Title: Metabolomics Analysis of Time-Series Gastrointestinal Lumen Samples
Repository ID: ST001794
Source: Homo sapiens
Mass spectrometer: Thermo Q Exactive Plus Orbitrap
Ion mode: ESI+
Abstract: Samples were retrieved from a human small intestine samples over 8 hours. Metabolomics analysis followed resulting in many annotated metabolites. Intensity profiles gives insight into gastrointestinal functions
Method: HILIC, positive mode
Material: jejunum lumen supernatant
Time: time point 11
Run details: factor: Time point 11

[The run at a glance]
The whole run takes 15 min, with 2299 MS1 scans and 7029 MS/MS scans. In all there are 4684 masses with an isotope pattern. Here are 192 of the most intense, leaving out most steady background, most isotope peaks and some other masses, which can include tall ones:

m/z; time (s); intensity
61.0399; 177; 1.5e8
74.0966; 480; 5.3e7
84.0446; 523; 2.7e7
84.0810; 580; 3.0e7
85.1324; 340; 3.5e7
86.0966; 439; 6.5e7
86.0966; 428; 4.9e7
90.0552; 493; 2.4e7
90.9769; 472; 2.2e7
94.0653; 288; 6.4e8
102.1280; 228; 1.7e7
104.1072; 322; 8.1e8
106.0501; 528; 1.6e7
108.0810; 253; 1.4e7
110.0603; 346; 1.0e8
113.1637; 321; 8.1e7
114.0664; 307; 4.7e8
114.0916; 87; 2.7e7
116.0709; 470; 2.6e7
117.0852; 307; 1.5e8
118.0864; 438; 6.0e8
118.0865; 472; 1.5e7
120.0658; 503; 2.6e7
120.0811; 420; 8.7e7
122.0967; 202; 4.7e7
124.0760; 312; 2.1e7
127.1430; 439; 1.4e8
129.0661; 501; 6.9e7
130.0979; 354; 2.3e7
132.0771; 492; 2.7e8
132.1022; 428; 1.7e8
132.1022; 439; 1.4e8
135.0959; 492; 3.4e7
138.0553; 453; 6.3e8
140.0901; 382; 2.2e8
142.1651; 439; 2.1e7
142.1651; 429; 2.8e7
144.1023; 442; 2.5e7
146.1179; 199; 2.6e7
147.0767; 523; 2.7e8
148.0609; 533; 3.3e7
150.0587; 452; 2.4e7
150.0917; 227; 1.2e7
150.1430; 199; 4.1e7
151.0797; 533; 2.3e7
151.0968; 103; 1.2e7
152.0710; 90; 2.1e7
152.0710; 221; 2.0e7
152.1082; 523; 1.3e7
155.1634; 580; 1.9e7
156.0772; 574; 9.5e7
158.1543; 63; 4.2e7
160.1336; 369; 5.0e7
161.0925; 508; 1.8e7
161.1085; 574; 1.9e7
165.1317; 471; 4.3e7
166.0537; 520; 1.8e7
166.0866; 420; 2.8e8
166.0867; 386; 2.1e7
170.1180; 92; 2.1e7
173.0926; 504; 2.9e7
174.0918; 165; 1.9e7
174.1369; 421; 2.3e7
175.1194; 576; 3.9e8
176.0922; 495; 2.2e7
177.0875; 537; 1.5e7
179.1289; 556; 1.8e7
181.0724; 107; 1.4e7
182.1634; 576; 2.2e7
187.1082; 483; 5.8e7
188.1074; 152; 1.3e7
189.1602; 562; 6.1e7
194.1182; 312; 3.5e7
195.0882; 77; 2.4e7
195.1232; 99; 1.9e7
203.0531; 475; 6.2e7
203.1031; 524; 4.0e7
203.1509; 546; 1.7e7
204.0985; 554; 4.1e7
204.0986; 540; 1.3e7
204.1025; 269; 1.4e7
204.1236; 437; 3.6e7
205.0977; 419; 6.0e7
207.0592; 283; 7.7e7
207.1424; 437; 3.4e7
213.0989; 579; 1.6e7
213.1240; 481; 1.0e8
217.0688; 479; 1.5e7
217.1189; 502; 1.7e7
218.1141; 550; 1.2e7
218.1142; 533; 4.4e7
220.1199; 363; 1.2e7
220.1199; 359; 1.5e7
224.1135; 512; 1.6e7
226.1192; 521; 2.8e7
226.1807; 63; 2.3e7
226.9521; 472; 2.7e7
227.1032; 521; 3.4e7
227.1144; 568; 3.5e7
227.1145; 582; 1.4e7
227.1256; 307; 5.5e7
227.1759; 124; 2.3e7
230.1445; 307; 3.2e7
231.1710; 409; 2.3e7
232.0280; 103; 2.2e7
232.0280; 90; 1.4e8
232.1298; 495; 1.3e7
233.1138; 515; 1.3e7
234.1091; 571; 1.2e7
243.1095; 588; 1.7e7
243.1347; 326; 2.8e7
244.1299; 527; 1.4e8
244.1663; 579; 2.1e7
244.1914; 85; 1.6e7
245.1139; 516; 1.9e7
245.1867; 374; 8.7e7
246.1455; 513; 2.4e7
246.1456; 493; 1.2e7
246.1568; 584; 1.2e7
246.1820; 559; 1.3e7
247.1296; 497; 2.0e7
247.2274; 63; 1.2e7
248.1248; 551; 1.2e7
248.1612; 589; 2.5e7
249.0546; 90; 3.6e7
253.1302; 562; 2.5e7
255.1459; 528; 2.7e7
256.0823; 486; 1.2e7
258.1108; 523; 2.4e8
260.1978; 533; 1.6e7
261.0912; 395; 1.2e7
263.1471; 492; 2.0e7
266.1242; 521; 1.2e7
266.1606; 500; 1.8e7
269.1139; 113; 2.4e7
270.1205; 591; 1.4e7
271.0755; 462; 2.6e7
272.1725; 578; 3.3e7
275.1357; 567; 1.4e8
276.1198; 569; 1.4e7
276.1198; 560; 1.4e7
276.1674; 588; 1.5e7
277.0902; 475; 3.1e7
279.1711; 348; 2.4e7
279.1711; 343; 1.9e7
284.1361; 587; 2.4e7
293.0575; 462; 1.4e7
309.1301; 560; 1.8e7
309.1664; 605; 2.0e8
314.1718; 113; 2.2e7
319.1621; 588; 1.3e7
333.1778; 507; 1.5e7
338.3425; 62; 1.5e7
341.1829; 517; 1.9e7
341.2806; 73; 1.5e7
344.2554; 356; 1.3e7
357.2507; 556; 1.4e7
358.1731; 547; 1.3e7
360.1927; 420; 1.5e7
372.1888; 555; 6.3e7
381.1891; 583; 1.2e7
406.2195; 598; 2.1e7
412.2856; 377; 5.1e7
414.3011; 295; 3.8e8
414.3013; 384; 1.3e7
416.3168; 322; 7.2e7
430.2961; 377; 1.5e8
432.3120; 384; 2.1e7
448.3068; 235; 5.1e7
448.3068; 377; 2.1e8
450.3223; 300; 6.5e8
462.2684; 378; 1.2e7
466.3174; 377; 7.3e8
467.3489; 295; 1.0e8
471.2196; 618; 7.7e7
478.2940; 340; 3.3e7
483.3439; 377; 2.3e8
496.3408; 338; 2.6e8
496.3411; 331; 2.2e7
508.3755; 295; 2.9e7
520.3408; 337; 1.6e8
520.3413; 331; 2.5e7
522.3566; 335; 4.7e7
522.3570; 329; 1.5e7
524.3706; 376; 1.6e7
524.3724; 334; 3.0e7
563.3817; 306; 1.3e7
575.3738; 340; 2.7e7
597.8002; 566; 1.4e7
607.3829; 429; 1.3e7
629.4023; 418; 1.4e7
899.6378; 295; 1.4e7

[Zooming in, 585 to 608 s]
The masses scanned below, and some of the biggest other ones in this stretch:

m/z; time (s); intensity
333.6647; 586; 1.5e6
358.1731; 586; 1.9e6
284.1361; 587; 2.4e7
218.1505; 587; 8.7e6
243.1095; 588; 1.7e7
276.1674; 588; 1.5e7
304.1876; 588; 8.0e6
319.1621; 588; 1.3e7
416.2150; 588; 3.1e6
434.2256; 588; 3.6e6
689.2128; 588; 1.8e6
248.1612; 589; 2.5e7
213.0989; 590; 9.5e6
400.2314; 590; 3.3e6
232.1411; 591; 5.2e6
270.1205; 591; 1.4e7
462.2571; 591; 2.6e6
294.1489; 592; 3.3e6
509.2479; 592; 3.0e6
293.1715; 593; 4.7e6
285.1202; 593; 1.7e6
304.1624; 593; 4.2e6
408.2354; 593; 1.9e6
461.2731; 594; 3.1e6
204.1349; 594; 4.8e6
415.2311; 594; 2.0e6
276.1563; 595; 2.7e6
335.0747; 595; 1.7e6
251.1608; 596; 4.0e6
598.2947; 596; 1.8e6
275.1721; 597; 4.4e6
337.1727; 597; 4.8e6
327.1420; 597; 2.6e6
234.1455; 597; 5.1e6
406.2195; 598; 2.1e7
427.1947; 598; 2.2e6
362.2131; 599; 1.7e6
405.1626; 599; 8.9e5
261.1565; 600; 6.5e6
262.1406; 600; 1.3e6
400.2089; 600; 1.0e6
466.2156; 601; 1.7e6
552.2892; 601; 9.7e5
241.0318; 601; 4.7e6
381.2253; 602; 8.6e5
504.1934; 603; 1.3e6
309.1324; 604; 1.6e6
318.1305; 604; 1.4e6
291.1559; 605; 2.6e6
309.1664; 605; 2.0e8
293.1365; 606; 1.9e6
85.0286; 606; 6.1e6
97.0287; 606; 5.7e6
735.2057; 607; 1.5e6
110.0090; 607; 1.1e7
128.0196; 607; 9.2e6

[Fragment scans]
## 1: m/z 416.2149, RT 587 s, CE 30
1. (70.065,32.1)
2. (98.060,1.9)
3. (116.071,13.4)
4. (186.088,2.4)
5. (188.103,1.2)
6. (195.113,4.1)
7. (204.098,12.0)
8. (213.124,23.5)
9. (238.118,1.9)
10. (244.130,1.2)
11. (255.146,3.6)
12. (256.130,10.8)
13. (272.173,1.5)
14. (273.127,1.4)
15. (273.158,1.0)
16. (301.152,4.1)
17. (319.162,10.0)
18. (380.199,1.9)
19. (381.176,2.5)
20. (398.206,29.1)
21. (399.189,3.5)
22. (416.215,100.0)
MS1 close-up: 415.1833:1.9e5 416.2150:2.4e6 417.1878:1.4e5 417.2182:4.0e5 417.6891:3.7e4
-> Ion C17H30N5O7+, likely [M+H]+ of C17H29N5O7; structure open. Likely class: Carboxylic acids and derivatives.
Annotated peaks: 70.065 = C4H8N+; 98.060 = C5H8NO+; 116.071 = C5H10NO2+; 186.088 = C7H12N3O3+; 195.113 = C10H15N2O2+; 204.098 = C7H14N3O4+; 213.124 = C10H17N2O3+; 238.118 = C11H16N3O3+ (C6H14N2O4 lost); 255.146 = C11H19N4O3+ (C6H11NO4 lost); 256.130 = C11H18N3O4+ (C6H12N2O3 lost); 272.173 = C11H22N5O3+ (C6H8O4 lost); 301.152 = C12H21N4O5+ (C5H9NO2 lost); 319.162 = C12H23N4O6+ (C5H7NO lost); 398.206 = C17H28N5O6+ (H2O lost); 399.189 = C17H27N4O7+ (NH3 lost); 416.215 = C17H30N5O7+ precursor

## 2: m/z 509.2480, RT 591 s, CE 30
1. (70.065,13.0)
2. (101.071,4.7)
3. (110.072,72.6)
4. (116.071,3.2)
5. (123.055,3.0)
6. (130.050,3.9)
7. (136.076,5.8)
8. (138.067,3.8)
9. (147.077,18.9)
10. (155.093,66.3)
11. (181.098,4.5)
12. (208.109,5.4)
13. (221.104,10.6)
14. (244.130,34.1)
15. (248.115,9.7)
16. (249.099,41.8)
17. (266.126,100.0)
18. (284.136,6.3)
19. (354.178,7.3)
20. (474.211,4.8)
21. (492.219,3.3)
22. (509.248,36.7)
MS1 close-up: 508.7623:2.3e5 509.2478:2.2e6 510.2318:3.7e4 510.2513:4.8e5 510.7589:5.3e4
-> Ion C21H33N8O7+, likely [M+H]+ of C21H32N8O7; structure open. Likely class: Polypeptides.
Annotated peaks: 70.065 = C4H8N+; 101.071 = C4H9N2O+; 110.072 = C5H8N3+; 136.076 = C8H10NO+; 147.077 = C5H11N2O3+; 155.093 = C6H11N4O+; 181.098 = C9H13N2O2+; 208.109 = C10H14N3O2+; 221.104 = C10H13N4O2+; 244.130 = C10H18N3O4+; 248.115 = C11H14N5O2+; 249.099 = C11H13N4O3+; 266.126 = C11H16N5O3+; 284.136 = C11H18N5O4+; 354.178 = C15H24N5O5+ (C6H9N3O2 lost); 474.211 = C21H28N7O6+ (H2O + NH3 lost); 509.248 = C21H33N8O7+ precursor
Candidates for C21H32N8O7 [M+H]+, with the chance of each: 20% NC(=O)CCC(NC(=O)C1CCCN1C(=O)C(CCC(N)=O)NC(=O)C(N)Cc1cnc[nH]1)C(=O)O (in silico); 80% not listed

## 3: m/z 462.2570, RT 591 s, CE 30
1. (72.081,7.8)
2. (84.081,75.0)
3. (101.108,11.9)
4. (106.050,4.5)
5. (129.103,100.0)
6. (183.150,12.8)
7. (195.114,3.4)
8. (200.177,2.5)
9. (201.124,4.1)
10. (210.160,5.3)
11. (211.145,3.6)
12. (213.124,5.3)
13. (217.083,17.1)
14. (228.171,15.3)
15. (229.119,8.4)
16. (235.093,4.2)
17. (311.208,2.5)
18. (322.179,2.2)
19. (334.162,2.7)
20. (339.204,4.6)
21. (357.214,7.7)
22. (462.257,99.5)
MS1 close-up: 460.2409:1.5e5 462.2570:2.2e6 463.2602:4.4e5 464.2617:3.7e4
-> Ion C19H36N5O8+, likely [M+H]+ of C19H35N5O8; structure open. Likely class: Carboxylic acids and derivatives.
Annotated peaks: 72.081 = C4H10N+; 84.081 = C5H10N+; 101.108 = C5H13N2+; 106.050 = C3H8NO3+; 129.103 = C6H13N2O+; 183.150 = C10H19N2O+; 201.124 = C9H17N2O3+; 210.160 = C11H20N3O+; 213.124 = C10H17N2O3+; 217.083 = C8H13N2O5+; 228.171 = C11H22N3O2+; 229.119 = C10H17N2O4+; 235.093 = C8H15N2O6+; 339.204 = C16H27N4O4+ (C3H9NO4 lost); 357.214 = C16H29N4O5+ (C3H7NO3 lost); 462.257 = C19H36N5O8+ precursor
Candidates for C19H35N5O8 [M+H]+, with the chance of each: 18% CC(C)C(NC(=O)C(N)CCCCN)C(=O)NC(CCC(=O)O)C(=O)NC(CO)C(=O)O (in silico); 82% not listed

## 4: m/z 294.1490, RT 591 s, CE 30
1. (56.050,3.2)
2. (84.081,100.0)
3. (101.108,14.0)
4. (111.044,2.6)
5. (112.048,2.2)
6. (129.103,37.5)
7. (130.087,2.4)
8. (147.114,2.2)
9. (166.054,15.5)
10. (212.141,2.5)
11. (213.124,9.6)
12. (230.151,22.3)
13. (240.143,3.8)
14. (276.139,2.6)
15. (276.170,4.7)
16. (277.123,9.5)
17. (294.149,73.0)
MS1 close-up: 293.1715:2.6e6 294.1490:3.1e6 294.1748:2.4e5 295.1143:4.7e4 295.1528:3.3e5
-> Ion C11H24N3O4S+, likely [M+H]+ of C11H23N3O4S; structure open. Likely class: Carboxylic acids and derivatives.
Annotated peaks: 84.081 = C5H10N+; 101.108 = C5H13N2+ (C6H11NO4S lost); 129.103 = C6H13N2O+ (C5H11NO3S lost); 166.054 = C5H12NO3S+ (C6H12N2O lost); 213.124 = C10H17N2O3+; 230.151 = C10H20N3O3+ (CH4OS lost); 277.123 = C11H21N2O4S+ (NH3 lost); 294.149 = C11H24N3O4S+ precursor
Candidates for C11H23N3O4S [M+H]+, with the chance of each: 25% 2-(2,6-diaminohexanoylamino)-4-methylsulfinylbutanoic acid, CS(=O)CCC(NC(=O)C(N)CCCCN)C(=O)O; 6% CS(=O)CCC(N)C(=O)NC(CCCCN)C(=O)O (in silico); 69% not listed

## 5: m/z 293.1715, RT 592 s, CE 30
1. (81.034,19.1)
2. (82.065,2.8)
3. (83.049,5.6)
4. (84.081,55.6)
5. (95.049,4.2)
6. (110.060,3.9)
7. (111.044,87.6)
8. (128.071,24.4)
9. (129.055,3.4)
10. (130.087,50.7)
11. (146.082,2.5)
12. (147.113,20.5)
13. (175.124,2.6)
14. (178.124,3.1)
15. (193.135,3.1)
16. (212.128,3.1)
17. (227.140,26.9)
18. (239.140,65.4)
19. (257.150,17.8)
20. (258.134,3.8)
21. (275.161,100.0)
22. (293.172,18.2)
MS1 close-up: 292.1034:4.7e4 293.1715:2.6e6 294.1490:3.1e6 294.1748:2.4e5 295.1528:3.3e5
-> Ion C12H25N2O6+, likely [M+H]+ of C12H24N2O6; structure open. Likely class: Carboxylic acids and derivatives.
Annotated peaks: 81.034 = C5H5O+; 83.049 = C5H7O+; 84.081 = C5H10N+; 95.049 = C6H7O+; 111.044 = C6H7O2+; 128.071 = C6H10NO2+ (C6H15NO4 lost); 130.087 = C6H12NO2+ (C6H13NO4 lost); 147.113 = C6H15N2O2+ (C6H10O4 lost); 227.140 = C11H19N2O3+; 239.140 = C12H19N2O3+ (3 H2O lost); 257.150 = C12H21N2O4+ (2 H2O lost); 275.161 = C12H23N2O5+ (H2O lost); 293.172 = C12H25N2O6+ precursor

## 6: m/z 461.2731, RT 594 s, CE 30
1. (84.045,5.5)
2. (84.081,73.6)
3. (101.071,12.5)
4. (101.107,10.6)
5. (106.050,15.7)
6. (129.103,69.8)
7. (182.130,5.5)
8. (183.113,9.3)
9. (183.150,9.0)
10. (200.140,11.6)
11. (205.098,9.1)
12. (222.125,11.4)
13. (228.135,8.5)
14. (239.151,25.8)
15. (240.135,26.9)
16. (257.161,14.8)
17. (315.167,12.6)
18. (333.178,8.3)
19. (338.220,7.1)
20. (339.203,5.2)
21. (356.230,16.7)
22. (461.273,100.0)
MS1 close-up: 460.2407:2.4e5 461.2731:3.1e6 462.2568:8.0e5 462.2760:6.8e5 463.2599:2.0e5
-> Ion C19H37N6O7+, likely [M+H]+ of C19H36N6O7; structure open.
Annotated peaks: 84.045 = C4H6NO+; 84.081 = C5H10N+; 101.071 = C4H9N2O+; 101.107 = C5H13N2+; 106.050 = C3H8NO3+; 129.103 = C6H13N2O+; 182.130 = C9H16N3O+; 183.113 = C9H15N2O2+; 183.150 = C10H19N2O+; 200.140 = C9H18N3O2+; 205.098 = C11H13N2O2+; 222.125 = C11H16N3O2+; 228.135 = C10H18N3O3+; 239.151 = C11H19N4O2+; 240.135 = C11H18N3O3+; 257.161 = C11H21N4O3+; 315.167 = C13H23N4O5+ (C6H14N2O2 lost); 333.178 = C13H25N4O6+ (C6H12N2O lost); 338.220 = C16H28N5O3+ (C3H9NO4 lost); 339.203 = C16H27N4O4+ (C3H10N2O3 lost); 356.230 = C16H30N5O4+ (C3H7NO3 lost); 461.273 = C19H37N6O7+ precursor
Candidates for C19H36N6O7 [M+H]+, with the chance of each: 18% CC(C)C(NC(=O)C(CCC(N)=O)NC(=O)C(N)CCCCN)C(=O)NC(CO)C(=O)O (in silico); 82% not listed

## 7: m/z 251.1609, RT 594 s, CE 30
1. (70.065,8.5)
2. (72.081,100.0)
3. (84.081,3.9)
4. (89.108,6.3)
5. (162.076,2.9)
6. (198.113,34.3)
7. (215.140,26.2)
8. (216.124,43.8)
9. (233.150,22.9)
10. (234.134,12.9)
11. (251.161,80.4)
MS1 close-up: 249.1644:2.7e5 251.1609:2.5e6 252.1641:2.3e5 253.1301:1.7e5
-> Ion C10H23N2O5+, likely [M+H]+ of C10H22N2O5; structure open. Likely class: Organooxygen compounds.
Annotated peaks: 70.065 = C4H8N+ (C6H15NO5 lost); 72.081 = C4H10N+ (C6H13NO5 lost); 89.108 = C4H13N2+ (C6H10O5 lost); 198.113 = C10H16NO3+ (2 H2O + NH3 lost); 215.140 = C10H19N2O3+ (2 H2O lost); 216.124 = C10H18NO4+ (H2O + NH3 lost); 233.150 = C10H21N2O4+ (H2O lost); 234.134 = C10H20NO5+ (NH3 lost); 251.161 = C10H23N2O5+ precursor
Candidates for C10H22N2O5 [M+H]+, with the chance of each: 5% NCCCCNCC(=O)C(O)C(O)C(O)CO (in silico); 4% NCCCCNC1C(O)OC(CO)C(O)C1O (in silico); 4% NCCCCNCC1(O)OC(CO)C(O)C1O (in silico); 3% NCCCCNC(C=O)C(O)C(O)C(O)CO (in silico); 84% not listed

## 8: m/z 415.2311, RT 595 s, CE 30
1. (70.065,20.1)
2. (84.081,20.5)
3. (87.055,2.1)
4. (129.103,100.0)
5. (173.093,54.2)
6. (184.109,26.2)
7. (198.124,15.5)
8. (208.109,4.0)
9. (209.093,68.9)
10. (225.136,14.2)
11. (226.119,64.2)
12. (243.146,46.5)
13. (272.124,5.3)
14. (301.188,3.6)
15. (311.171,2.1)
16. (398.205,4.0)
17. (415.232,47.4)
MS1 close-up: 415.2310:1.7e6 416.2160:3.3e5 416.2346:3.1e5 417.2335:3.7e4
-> Ion C17H31N6O6+, likely [M+H]+ of C17H30N6O6; structure open. Likely class: Carboxylic acids and derivatives.
Annotated peaks: 70.065 = C4H8N+; 84.081 = C5H10N+; 129.103 = C6H13N2O+; 173.093 = C7H13N2O3+; 184.109 = C8H14N3O2+; 198.124 = C9H16N3O2+; 209.093 = C10H13N2O3+; 225.136 = C10H17N4O2+ (C7H14N2O4 lost); 226.119 = C10H16N3O3+ (C7H15N3O3 lost); 243.146 = C10H19N4O3+ (C7H12N2O3 lost); 398.205 = C17H28N5O6+ (NH3 lost); 415.232 = C17H31N6O6+ precursor
Candidates for C17H30N6O6 [M+H]+, with the chance of each: 18% NCCCCC(NC(=O)C(N)CC(N)=O)C(=O)N1CCCC1C(=O)NCC(=O)O (in silico); 82% not listed

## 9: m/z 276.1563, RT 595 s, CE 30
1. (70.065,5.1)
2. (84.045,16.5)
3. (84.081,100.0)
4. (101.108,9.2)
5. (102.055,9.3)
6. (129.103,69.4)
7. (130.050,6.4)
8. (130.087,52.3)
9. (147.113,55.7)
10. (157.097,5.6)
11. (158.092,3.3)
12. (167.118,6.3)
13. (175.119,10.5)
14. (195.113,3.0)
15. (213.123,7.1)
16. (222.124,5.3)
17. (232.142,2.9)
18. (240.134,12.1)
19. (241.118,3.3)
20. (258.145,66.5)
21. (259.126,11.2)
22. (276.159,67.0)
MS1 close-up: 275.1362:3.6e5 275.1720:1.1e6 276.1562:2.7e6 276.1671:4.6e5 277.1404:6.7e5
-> Level 3: C11H21N3O5 | [M+H]+ | NC(CCCCNC(=O)CCC(N)C(=O)O)C(=O)O or isomer. (Organic acids and derivatives > Carboxylic acids and derivatives).
Annotated peaks: 70.065 = C4H8N+; 84.045 = C4H6NO+ (C7H16N2O4 lost); 84.081 = C5H10N+ (C6H12N2O5 lost); 101.108 = C5H13N2+ (C6H9NO5 lost); 102.055 = C4H8NO2+ (C7H14N2O3 lost); 129.103 = C6H13N2O+ (C5H9NO4 lost); 130.050 = C5H8NO3+ (C6H14N2O2 lost); 130.087 = C6H12NO2+ (C5H10N2O3 lost); 147.113 = C6H15N2O2+ (C5H7NO3 lost); 167.118 = C9H15N2O+ (C2H7NO4 lost); 195.113 = C10H15N2O2+; 213.123 = C10H17N2O3+ (CH5NO2 lost); 258.145 = C11H20N3O4+ (H2O lost); 276.159 = C11H22N3O5+ precursor

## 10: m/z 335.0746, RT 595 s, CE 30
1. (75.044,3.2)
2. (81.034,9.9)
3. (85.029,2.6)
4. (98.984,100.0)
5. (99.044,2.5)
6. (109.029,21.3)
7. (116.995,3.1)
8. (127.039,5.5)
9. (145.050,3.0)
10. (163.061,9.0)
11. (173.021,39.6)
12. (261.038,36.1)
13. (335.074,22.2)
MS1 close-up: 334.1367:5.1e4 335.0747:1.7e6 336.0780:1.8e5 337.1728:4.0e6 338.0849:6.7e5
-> Ion C9H20O11P+, likely [M+H]+ of C9H19O11P; structure open. Likely class: Glycerophospholipids.
Annotated peaks: 81.034 = C5H5O+; 98.984 = H4O4P+; 109.029 = C6H5O2+; 127.039 = C6H7O3+; 163.061 = C6H11O5+ (C3H9O6P lost); 173.021 = C3H10O6P+ (C6H10O5 lost); 261.038 = C6H14O9P+ (C3H6O2 lost); 335.074 = C9H20O11P+ precursor
Candidates for C9H19O11P [M+H]+, with the chance of each: 39% Glycerylphosphoinositol, O=P(O)(OCC(O)CO)OC1C(O)C(O)C(O)C(O)C1O; 4% O=P(O)(OCC(O)CO)OC1OC(CO)C(O)C(O)C1O; 3% O=P(O)(OC(CO)CO)OC1C(O)C(O)C(O)C(O)C1O (in silico); 54% not listed

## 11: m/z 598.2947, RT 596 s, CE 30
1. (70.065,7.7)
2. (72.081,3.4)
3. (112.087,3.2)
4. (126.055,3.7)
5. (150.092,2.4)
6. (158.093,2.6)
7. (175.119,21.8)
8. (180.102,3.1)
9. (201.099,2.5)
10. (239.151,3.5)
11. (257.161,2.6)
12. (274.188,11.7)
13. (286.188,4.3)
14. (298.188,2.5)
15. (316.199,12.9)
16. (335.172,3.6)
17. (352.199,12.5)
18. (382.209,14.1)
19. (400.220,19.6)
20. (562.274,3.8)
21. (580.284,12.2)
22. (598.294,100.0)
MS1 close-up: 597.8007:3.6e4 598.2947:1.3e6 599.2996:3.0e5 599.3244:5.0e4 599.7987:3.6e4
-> Ion C23H44N5O13+, likely [M+H]+ of C23H43N5O13; structure open.
Annotated peaks: 70.065 = C4H8N+; 72.081 = C4H10N+; 112.087 = C5H10N3+; 126.055 = C6H8NO2+; 150.092 = C9H12NO+; 158.093 = C6H12N3O2+; 175.119 = C6H15N4O2+; 180.102 = C10H14NO2+; 201.099 = C7H13N4O3+; 239.151 = C11H19N4O2+; 257.161 = C11H21N4O3+; 274.188 = C11H24N5O3+; 286.188 = C12H24N5O3+; 298.188 = C13H24N5O3+; 316.199 = C13H26N5O4+; 335.172 = C15H27O8+; 382.209 = C16H32NO9+; 562.274 = C23H40N5O11+ (2 H2O lost); 580.284 = C23H42N5O12+ (H2O lost); 598.294 = C23H44N5O13+ precursor

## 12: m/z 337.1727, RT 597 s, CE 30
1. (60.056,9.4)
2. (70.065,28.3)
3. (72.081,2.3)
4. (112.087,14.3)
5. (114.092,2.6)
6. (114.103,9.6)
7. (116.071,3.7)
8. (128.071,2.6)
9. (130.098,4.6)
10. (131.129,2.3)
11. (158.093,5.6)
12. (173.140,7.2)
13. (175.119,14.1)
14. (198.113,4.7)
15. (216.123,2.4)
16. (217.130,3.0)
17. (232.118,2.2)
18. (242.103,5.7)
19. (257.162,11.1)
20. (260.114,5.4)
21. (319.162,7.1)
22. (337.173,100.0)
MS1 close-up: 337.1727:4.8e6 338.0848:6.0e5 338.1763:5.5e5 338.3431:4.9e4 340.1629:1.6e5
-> Composition C12H25N4O7+; not identified further.
Annotated peaks: 70.065 = C4H8N+; 72.081 = C4H10N+; 112.087 = C5H10N3+; 114.103 = C5H12N3+; 116.071 = C5H10NO2+; 128.071 = C6H10NO2+; 130.098 = C5H12N3O+; 131.129 = C5H15N4+; 158.093 = C6H12N3O2+ (C6H13NO5 lost); 173.140 = C7H17N4O+ (C5H8O6 lost); 175.119 = C6H15N4O2+ (C6H10O5 lost); 198.113 = C10H16NO3+ (C2H9N3O4 lost); 216.123 = C10H18NO4+ (C2H7N3O3 lost); 217.130 = C8H17N4O3+ (C4H8O4 lost); 232.118 = C10H18NO5+ (C2H7N3O2 lost); 242.103 = C11H16NO5+; 257.162 = C11H21N4O3+ (CH4O4 lost); 260.114 = C11H18NO6+ (CH7N3O lost); 319.162 = C12H23N4O6+ (H2O lost); 337.173 = C12H25N4O7+ precursor

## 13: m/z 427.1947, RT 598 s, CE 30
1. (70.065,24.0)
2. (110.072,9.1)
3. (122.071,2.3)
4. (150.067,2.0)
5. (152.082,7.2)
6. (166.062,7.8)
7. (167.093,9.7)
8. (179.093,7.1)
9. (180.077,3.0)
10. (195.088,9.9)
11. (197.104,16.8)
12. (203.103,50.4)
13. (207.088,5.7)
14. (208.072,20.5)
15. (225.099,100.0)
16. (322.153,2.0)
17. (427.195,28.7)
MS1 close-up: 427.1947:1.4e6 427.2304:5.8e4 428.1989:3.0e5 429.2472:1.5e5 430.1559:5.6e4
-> Ion C17H27N6O7+, likely [M+H]+ of C17H26N6O7; structure open. Likely class: Polypeptides.
Annotated peaks: 70.065 = C4H8N+; 110.072 = C5H8N3+; 152.082 = C7H10N3O+; 166.062 = C7H8N3O2+; 167.093 = C7H11N4O+; 179.093 = C8H11N4O+; 195.088 = C8H11N4O2+; 197.104 = C8H13N4O2+; 203.103 = C8H15N2O4+; 207.088 = C9H11N4O2+; 208.072 = C9H10N3O3+; 225.099 = C9H13N4O3+; 427.195 = C17H27N6O7+ precursor
Candidates for C17H26N6O7 [M+H]+, with the chance of each: 21% NC(CO)C(=O)NC(Cc1cnc[nH]1)C(=O)N1CCCC1C(=O)NC(CO)C(=O)O (in silico); 79% not listed

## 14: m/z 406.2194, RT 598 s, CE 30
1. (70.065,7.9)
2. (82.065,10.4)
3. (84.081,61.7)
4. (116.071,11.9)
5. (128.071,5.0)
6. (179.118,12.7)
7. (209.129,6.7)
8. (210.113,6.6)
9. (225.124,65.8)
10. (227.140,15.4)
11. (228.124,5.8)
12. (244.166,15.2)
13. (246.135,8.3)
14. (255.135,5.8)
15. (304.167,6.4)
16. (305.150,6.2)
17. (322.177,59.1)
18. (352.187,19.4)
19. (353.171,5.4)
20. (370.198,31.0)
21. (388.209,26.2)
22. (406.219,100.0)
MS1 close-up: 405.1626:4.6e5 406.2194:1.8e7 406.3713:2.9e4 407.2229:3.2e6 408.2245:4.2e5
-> Ion C17H32N3O8+, likely [M+H]+ of C17H31N3O8; structure open. Likely class: Carboxylic acids and derivatives.
Annotated peaks: 70.065 = C4H8N+; 82.065 = C5H8N+; 84.081 = C5H10N+; 116.071 = C5H10NO2+; 128.071 = C6H10NO2+; 179.118 = C10H15N2O+; 209.129 = C11H17N2O2+ (C6H15NO6 lost); 210.113 = C11H16NO3+ (C6H16N2O5 lost); 225.124 = C11H17N2O3+ (C6H15NO5 lost); 227.140 = C11H19N2O3+ (C6H13NO5 lost); 228.124 = C11H18NO4+ (C6H14N2O4 lost); 244.166 = C11H22N3O3+ (C6H10O5 lost); 246.135 = C11H20NO5+ (C6H12N2O3 lost); 255.135 = C12H19N2O4+ (C5H13NO4 lost); 304.167 = C16H22N3O3+; 305.150 = C16H21N2O4+; 322.177 = C16H24N3O4+; 352.187 = C17H26N3O5+ (3 H2O lost); 353.171 = C17H25N2O6+ (2 H2O + NH3 lost); 370.198 = C17H28N3O6+ (2 H2O lost); 388.209 = C17H30N3O7+ (H2O lost); 406.219 = C17H32N3O8+ precursor
Candidates for C17H31N3O8 [M+H]+, with the chance of each: 8% NC(CCCCNCC(=O)C(O)C(O)C(O)CO)C(=O)N1CCCC1C(=O)O (in silico); 4% NCCCCC(NCC(=O)C(O)C(O)C(O)CO)C(=O)N1CCCC1C(=O)O (in silico); 3% NC(CCCCNCC1(O)OC(CO)C(O)C1O)C(=O)N1CCCC1C(=O)O (in silico); 85% not listed

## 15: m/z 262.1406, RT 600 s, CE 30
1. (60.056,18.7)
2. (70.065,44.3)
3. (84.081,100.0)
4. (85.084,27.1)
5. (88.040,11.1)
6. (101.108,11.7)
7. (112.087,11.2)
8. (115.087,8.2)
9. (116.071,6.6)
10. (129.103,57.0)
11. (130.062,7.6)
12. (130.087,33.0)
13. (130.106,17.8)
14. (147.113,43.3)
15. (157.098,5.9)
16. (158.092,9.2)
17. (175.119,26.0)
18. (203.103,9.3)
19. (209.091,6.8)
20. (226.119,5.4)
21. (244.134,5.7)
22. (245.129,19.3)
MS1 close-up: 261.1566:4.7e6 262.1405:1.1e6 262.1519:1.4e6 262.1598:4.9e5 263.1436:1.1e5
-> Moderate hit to Alpha-Aspartyl-lysine, C(N)CCCC(NC(=O)C(N)CC(=O)O)C(=O)O; C10H19N3O5 as [M+H]+. The formula is firmer than the structure. Belongs to Carboxylic acids and derivatives.
Annotated peaks: 84.081 = C5H10N+ (C5H10N2O5 lost); 88.040 = C3H6NO2+ (C7H14N2O3 lost); 101.108 = C5H13N2+ (C5H7NO5 lost); 129.103 = C6H13N2O+ (C4H7NO4 lost); 130.087 = C6H12NO2+ (C4H8N2O3 lost); 147.113 = C6H15N2O2+ (C4H5NO3 lost); 157.098 = C7H13N2O2+ (C3H7NO3 lost); 226.119 = C10H16N3O3+ (2 H2O lost)

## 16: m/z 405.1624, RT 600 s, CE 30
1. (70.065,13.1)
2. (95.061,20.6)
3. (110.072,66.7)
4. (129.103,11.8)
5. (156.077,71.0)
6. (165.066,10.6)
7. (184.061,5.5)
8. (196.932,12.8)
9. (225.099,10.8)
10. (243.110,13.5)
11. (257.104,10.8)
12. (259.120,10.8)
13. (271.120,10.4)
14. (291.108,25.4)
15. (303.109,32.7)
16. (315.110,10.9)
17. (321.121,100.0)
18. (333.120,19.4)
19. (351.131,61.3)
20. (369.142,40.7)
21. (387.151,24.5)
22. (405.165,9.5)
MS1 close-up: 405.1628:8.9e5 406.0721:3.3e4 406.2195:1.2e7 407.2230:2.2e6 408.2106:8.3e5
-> Ion C15H25N4O9+, likely [M+H]+ of C15H24N4O9; structure open. Likely class: Carboxylic acids and derivatives.
Annotated peaks: 70.065 = C4H8N+; 95.061 = C5H7N2+; 110.072 = C5H8N3+; 129.103 = C6H13N2O+; 156.077 = C6H10N3O2+; 165.066 = C8H9N2O2+; 184.061 = C8H10NO4+; 225.099 = C9H13N4O3+ (C6H12O6 lost); 243.110 = C9H15N4O4+ (C6H10O5 lost); 257.104 = C13H13N4O2+; 259.120 = C13H15N4O2+; 271.120 = C14H15N4O2+; 291.108 = C12H19O8+ (C3H6N4O lost); 303.109 = C14H15N4O4+; 315.110 = C15H15N4O4+; 321.121 = C14H17N4O5+; 333.120 = C15H17N4O5+; 351.131 = C15H19N4O6+ (3 H2O lost); 369.142 = C15H21N4O7+ (2 H2O lost); 387.151 = C15H23N4O8+ (H2O lost); 405.165 = C15H25N4O9+ precursor
Candidates for C15H24N4O9 [M+H]+, with the chance of each: 20% O=C(O)C(Cc1cnc[nH]1)NC(=O)C(CO)NCC(=O)C(O)C(O)C(O)CO (in silico); 80% not listed

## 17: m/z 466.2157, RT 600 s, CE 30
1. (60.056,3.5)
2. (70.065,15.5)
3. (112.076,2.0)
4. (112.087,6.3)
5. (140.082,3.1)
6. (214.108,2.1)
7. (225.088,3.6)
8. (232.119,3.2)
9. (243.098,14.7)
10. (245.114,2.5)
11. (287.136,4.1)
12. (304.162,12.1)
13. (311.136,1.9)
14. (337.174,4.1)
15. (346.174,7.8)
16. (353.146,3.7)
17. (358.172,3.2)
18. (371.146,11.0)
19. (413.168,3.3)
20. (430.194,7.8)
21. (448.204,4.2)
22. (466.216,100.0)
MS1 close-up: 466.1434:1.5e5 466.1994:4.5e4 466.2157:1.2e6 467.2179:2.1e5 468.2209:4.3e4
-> Ion C17H32N5O10+, likely [M+H]+ of C17H31N5O10; structure open. Likely class: Carboxylic acids and derivatives.
Annotated peaks: 70.065 = C4H8N+; 112.076 = C6H10NO+; 112.087 = C5H10N3+; 140.082 = C6H10N3O+; 214.108 = C10H16NO4+; 225.088 = C10H13N2O4+; 243.098 = C10H15N2O5+; 245.114 = C10H17N2O5+; 287.136 = C11H19N4O5+ (C6H13NO5 lost); 304.162 = C11H22N5O5+ (C6H10O5 lost); 346.174 = C13H24N5O6+ (C4H8O4 lost); 371.146 = C16H23N2O8+; 413.168 = C17H25N4O8+ (2 H2O + NH3 lost); 430.194 = C17H28N5O8+ (2 H2O lost); 448.204 = C17H30N5O9+ (H2O lost); 466.216 = C17H32N5O10+ precursor
Candidates for C17H31N5O10 [M+H]+, with the chance of each: 10% N=C(N)NCCCC(NCC(=O)C(O)C(O)C(O)CO)C(=O)NC(CCC(=O)O)C(=O)O (in silico); 7% NC(N)=NCCCC(NCC1(O)OCC(O)C(O)C1O)C(=O)NC(CCC(=O)O)C(=O)O (in silico); 83% not listed

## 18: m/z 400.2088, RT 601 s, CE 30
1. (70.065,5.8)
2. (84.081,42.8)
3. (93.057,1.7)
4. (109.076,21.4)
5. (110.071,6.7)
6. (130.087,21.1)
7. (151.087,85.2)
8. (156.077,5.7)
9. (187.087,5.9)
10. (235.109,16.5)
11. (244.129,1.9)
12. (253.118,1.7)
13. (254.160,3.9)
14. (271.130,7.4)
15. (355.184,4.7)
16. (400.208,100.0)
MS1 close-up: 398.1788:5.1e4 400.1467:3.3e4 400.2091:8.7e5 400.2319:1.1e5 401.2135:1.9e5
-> Formula C18H29N3O7 ([M+H]+), rings plus double bonds: 6. No structure assigned.
Annotated peaks: 70.065 = C4H8N+; 84.081 = C5H10N+; 109.076 = C6H9N2+; 110.071 = C5H8N3+; 130.087 = C6H12NO2+; 151.087 = C8H11N2O+; 156.077 = C6H10N3O2+; 187.087 = C11H11N2O+; 235.109 = C12H15N2O3+ (C6H15NO4 lost); 254.160 = C10H24NO6+ (C8H6N2O lost); 271.130 = C12H19N2O5+ (C6H11NO2 lost); 400.208 = C18H30N3O7+ precursor

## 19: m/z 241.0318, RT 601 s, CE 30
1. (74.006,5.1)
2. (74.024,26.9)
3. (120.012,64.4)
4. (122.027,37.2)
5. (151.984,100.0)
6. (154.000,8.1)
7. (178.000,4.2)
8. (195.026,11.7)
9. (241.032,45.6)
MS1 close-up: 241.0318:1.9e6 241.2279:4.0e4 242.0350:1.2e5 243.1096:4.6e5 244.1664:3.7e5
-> Putatively Cystine (C6H12N2O4S2, [M+H]+): OC(=O)C(N)CSSCC(N)C(=O)O. Compound class: Organic acids and derivatives > Carboxylic acids and derivatives.
Annotated peaks: 74.006 = C2H4NS+ (C4H9NO4S lost); 74.024 = C2H4NO2+ (C4H9NO2S2 lost); 120.012 = C3H6NO2S+ (C3H7NO2S lost); 122.027 = C3H8NO2S+ (C3H5NO2S lost); 151.984 = C3H6NO2S2+ (C3H7NO2 lost); 154.000 = C3H8NO2S2+ (C3H5NO2 lost); 178.000 = C5H8NO2S2+ (CH5NO2 lost); 195.026 = C5H11N2O2S2+ (CH2O2 lost); 241.032 = C6H13N2O4S2+ precursor

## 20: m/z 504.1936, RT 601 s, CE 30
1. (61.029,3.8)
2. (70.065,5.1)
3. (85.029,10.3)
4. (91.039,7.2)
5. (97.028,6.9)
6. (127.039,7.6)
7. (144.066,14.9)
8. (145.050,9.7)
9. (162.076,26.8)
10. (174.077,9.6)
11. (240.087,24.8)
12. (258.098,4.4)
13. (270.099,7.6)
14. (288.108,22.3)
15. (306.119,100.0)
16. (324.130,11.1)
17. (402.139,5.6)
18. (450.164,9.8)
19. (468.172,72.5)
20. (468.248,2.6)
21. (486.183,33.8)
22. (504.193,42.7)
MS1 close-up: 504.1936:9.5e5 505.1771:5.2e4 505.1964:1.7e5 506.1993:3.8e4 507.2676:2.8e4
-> Ion C18H34NO15+, likely [M+H]+ of C18H33NO15; structure open.
Annotated peaks: 70.065 = C4H8N+; 85.029 = C4H5O2+; 91.039 = C3H7O3+; 97.028 = C5H5O2+; 127.039 = C6H7O3+; 144.066 = C6H10NO3+; 145.050 = C6H9O4+; 162.076 = C6H12NO4+; 174.077 = C7H12NO4+; 240.087 = C11H14NO5+; 258.098 = C11H16NO6+; 270.099 = C12H16NO6+; 306.119 = C12H20NO8+ (C6H14O7 lost); 324.130 = C12H22NO9+ (C6H12O6 lost); 468.172 = C18H30NO13+ (2 H2O lost); 486.183 = C18H32NO14+ (H2O lost); 504.193 = C18H34NO15+ precursor

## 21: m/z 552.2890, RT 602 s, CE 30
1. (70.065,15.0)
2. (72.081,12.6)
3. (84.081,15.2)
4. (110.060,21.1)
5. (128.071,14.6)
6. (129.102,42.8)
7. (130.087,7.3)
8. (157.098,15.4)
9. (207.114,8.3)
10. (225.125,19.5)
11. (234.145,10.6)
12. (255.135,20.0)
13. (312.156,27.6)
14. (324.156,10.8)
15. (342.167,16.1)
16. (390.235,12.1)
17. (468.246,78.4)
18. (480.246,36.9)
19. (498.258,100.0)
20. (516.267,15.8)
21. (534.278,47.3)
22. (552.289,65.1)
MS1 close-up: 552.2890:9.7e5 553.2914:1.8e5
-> Tentative composition C22H42N5O11+.
Annotated peaks: 70.065 = C4H8N+; 72.081 = C4H10N+; 84.081 = C5H10N+; 110.060 = C6H8NO+; 128.071 = C6H10NO2+; 129.102 = C6H13N2O+; 130.087 = C6H12NO2+; 157.098 = C7H13N2O2+; 207.114 = C11H15N2O2+; 234.145 = C9H20N3O4+; 255.135 = C12H19N2O4+; 312.156 = C14H22N3O5+; 342.167 = C15H24N3O6+; 390.235 = C16H32N5O6+ (C6H10O5 lost); 498.258 = C22H36N5O8+ (3 H2O lost); 516.267 = C22H38N5O9+ (2 H2O lost); 534.278 = C22H40N5O10+ (H2O lost); 552.289 = C22H42N5O11+ precursor

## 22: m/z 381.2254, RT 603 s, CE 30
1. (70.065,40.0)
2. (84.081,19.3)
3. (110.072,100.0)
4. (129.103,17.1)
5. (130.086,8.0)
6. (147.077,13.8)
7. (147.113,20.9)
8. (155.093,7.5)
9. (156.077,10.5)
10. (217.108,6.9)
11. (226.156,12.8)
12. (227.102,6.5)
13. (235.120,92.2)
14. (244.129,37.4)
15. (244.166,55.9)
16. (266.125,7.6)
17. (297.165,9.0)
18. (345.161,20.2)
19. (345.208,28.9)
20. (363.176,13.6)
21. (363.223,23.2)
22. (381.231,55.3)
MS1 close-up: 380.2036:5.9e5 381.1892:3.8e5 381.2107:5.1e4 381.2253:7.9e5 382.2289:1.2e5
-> Small ions: 156.077 C6H10N3O2+, 155.093 C6H11N4O+, 147.113 C6H15N2O2+, 147.077 C5H11N2O3+, 130.086 C6H12NO2+, 129.103 C6H13N2O+, 110.072 C5H8N3+, 84.081 C5H10N+, 70.065 C4H8N+. Formula candidates: C17H29N6O4+ 0.31.

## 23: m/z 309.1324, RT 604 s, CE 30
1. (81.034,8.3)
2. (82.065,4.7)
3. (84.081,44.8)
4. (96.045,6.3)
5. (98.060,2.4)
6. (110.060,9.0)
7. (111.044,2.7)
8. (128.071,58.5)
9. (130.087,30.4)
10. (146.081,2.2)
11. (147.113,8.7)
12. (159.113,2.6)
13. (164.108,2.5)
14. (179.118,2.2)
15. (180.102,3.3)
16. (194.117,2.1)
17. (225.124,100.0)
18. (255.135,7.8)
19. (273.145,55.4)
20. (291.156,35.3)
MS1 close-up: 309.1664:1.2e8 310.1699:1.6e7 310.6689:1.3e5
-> Small ions: 147.113 C6H15N2O2+, 130.087 C6H12NO2+, 128.071 C6H10NO2+, 110.060 C6H8NO+, 96.045 C5H6NO+, 84.081 C5H10N+, 81.034 C5H5O+. The spectrum may be mixed.

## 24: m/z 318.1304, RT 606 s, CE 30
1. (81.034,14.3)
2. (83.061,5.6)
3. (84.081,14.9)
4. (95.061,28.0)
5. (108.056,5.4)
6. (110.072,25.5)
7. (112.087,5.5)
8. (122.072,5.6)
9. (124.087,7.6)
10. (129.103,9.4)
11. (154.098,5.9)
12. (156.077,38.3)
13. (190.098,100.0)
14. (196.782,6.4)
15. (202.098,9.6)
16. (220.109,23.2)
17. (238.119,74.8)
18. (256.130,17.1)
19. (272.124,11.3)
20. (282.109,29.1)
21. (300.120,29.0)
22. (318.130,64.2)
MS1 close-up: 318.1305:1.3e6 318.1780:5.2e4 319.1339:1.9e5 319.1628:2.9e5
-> Ion C12H20N3O7+, likely [M+H]+ of C12H19N3O7; structure open. Likely class: Carboxylic acids and derivatives.
Annotated peaks: 81.034 = C5H5O+; 83.061 = C4H7N2+; 84.081 = C5H10N+; 95.061 = C5H7N2+; 108.056 = C5H6N3+; 110.072 = C5H8N3+; 112.087 = C5H10N3+; 122.072 = C6H8N3+ (C6H12O7 lost); 124.087 = C6H10N3+ (C6H10O7 lost); 129.103 = C6H13N2O+ (C6H7NO6 lost); 154.098 = C7H12N3O+ (C5H8O6 lost); 156.077 = C6H10N3O2+ (C6H10O5 lost); 190.098 = C10H12N3O+; 202.098 = C11H12N3O+; 220.109 = C11H14N3O2+; 238.119 = C11H16N3O3+ (CH4O4 lost); 256.130 = C11H18N3O4+ (CH2O3 lost); 272.124 = C11H18N3O5+ (CH2O2 lost); 282.109 = C12H16N3O5+ (2 H2O lost); 300.120 = C12H18N3O6+ (H2O lost); 318.130 = C12H20N3O7+ precursor
Candidates for C12H19N3O7 [M+H]+, with the chance of each: 20% <small>D</small>-Fructose-<small>L</small>-histidine, O=C(O)C(Cc1cnc[nH]1)NCC(=O)C(O)C(O)C(O)CO; 12% N-(1-Deoxy-1-fructosyl)histidine, O=C(O)C(Cc1c[nH]cn1)NCC1(O)OC(CO)C(O)C1O; 5% O=C(O)C(Cc1cnc[nH]1)NCC1(O)OCC(O)C(O)C1O; 63% not listed

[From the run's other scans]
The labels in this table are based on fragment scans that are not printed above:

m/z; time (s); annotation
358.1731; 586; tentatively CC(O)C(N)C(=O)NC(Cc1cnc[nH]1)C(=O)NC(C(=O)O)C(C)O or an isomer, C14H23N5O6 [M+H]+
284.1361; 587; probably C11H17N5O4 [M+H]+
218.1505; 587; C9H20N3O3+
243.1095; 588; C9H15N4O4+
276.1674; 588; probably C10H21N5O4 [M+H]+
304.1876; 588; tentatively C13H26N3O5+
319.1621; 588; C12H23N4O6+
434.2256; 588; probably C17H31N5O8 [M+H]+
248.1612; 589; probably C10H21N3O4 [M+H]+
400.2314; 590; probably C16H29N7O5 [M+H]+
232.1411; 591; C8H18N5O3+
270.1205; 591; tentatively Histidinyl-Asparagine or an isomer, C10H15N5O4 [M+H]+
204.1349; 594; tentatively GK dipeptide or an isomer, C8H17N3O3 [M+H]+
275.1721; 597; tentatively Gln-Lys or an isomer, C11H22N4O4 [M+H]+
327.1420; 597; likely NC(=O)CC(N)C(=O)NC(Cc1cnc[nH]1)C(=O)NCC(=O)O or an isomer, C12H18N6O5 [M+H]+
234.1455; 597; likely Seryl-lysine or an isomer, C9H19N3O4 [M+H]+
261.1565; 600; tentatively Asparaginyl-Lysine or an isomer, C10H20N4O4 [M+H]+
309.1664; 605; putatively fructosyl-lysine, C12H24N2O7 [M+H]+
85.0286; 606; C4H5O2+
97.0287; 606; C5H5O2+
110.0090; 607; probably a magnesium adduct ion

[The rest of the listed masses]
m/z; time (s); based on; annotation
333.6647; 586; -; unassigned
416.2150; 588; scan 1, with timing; probably [M+H-H2O]+ of the molecule that gives 434.2256 (C17H31N5O8)
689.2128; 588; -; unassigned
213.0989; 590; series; likely a PEG-type polymer or detergent, one of a series 44.026 Da apart in neutral mass
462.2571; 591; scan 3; probably C19H35N5O8 [M+H]+
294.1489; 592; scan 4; probably C11H23N3O4S [M+H]+
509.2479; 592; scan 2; probably C21H32N8O7 [M+H]+
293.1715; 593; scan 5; probably C12H24N2O6 [M+H]+
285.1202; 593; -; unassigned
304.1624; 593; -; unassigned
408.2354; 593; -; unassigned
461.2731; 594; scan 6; probably C19H36N6O7 [M+H]+
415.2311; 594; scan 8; probably C17H30N6O6 [M+H]+
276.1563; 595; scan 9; tentatively NC(CCCCNC(=O)CCC(N)C(=O)O)C(=O)O or an isomer, C11H21N3O5 [M+H]+
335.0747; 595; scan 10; probably C9H19O11P [M+H]+
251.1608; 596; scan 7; probably C10H22N2O5 [M+H]+
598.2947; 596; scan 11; probably C23H43N5O13 [M+H]+
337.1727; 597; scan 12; C12H25N4O7+
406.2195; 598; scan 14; probably C17H31N3O8 [M+H]+
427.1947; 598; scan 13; probably C17H26N6O7 [M+H]+
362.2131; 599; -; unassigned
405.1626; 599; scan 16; probably C15H24N4O9 [M+H]+
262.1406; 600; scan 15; tentatively Alpha-Aspartyl-lysine or an isomer, C10H19N3O5 [M+H]+
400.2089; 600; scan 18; probably C18H29N3O7 [M+H]+
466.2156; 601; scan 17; probably C17H31N5O10 [M+H]+
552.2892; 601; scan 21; tentatively C22H42N5O11+
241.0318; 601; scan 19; putatively Cystine, C6H12N2O4S2 [M+H]+
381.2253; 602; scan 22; unassigned
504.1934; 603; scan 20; probably C18H33NO15 [M+H]+
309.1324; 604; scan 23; unassigned
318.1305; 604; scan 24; probably C12H19N3O7 [M+H]+
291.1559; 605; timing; probably [M+H-H2O]+ of the molecule that gives 309.1664 (putatively fructosyl-lysine)
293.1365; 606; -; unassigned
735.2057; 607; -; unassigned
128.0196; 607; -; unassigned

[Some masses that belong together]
- At 588 s, 2 masses probably come from one molecule, C17H31N5O8: 434.2256 [M+H]+ and 416.2150 [M+H-H2O]+.
- At 605 s, 2 masses probably come from one molecule, putatively fructosyl-lysine (C12H24N2O7): 309.1664 [M+H]+ and 291.1559 [M+H-H2O]+.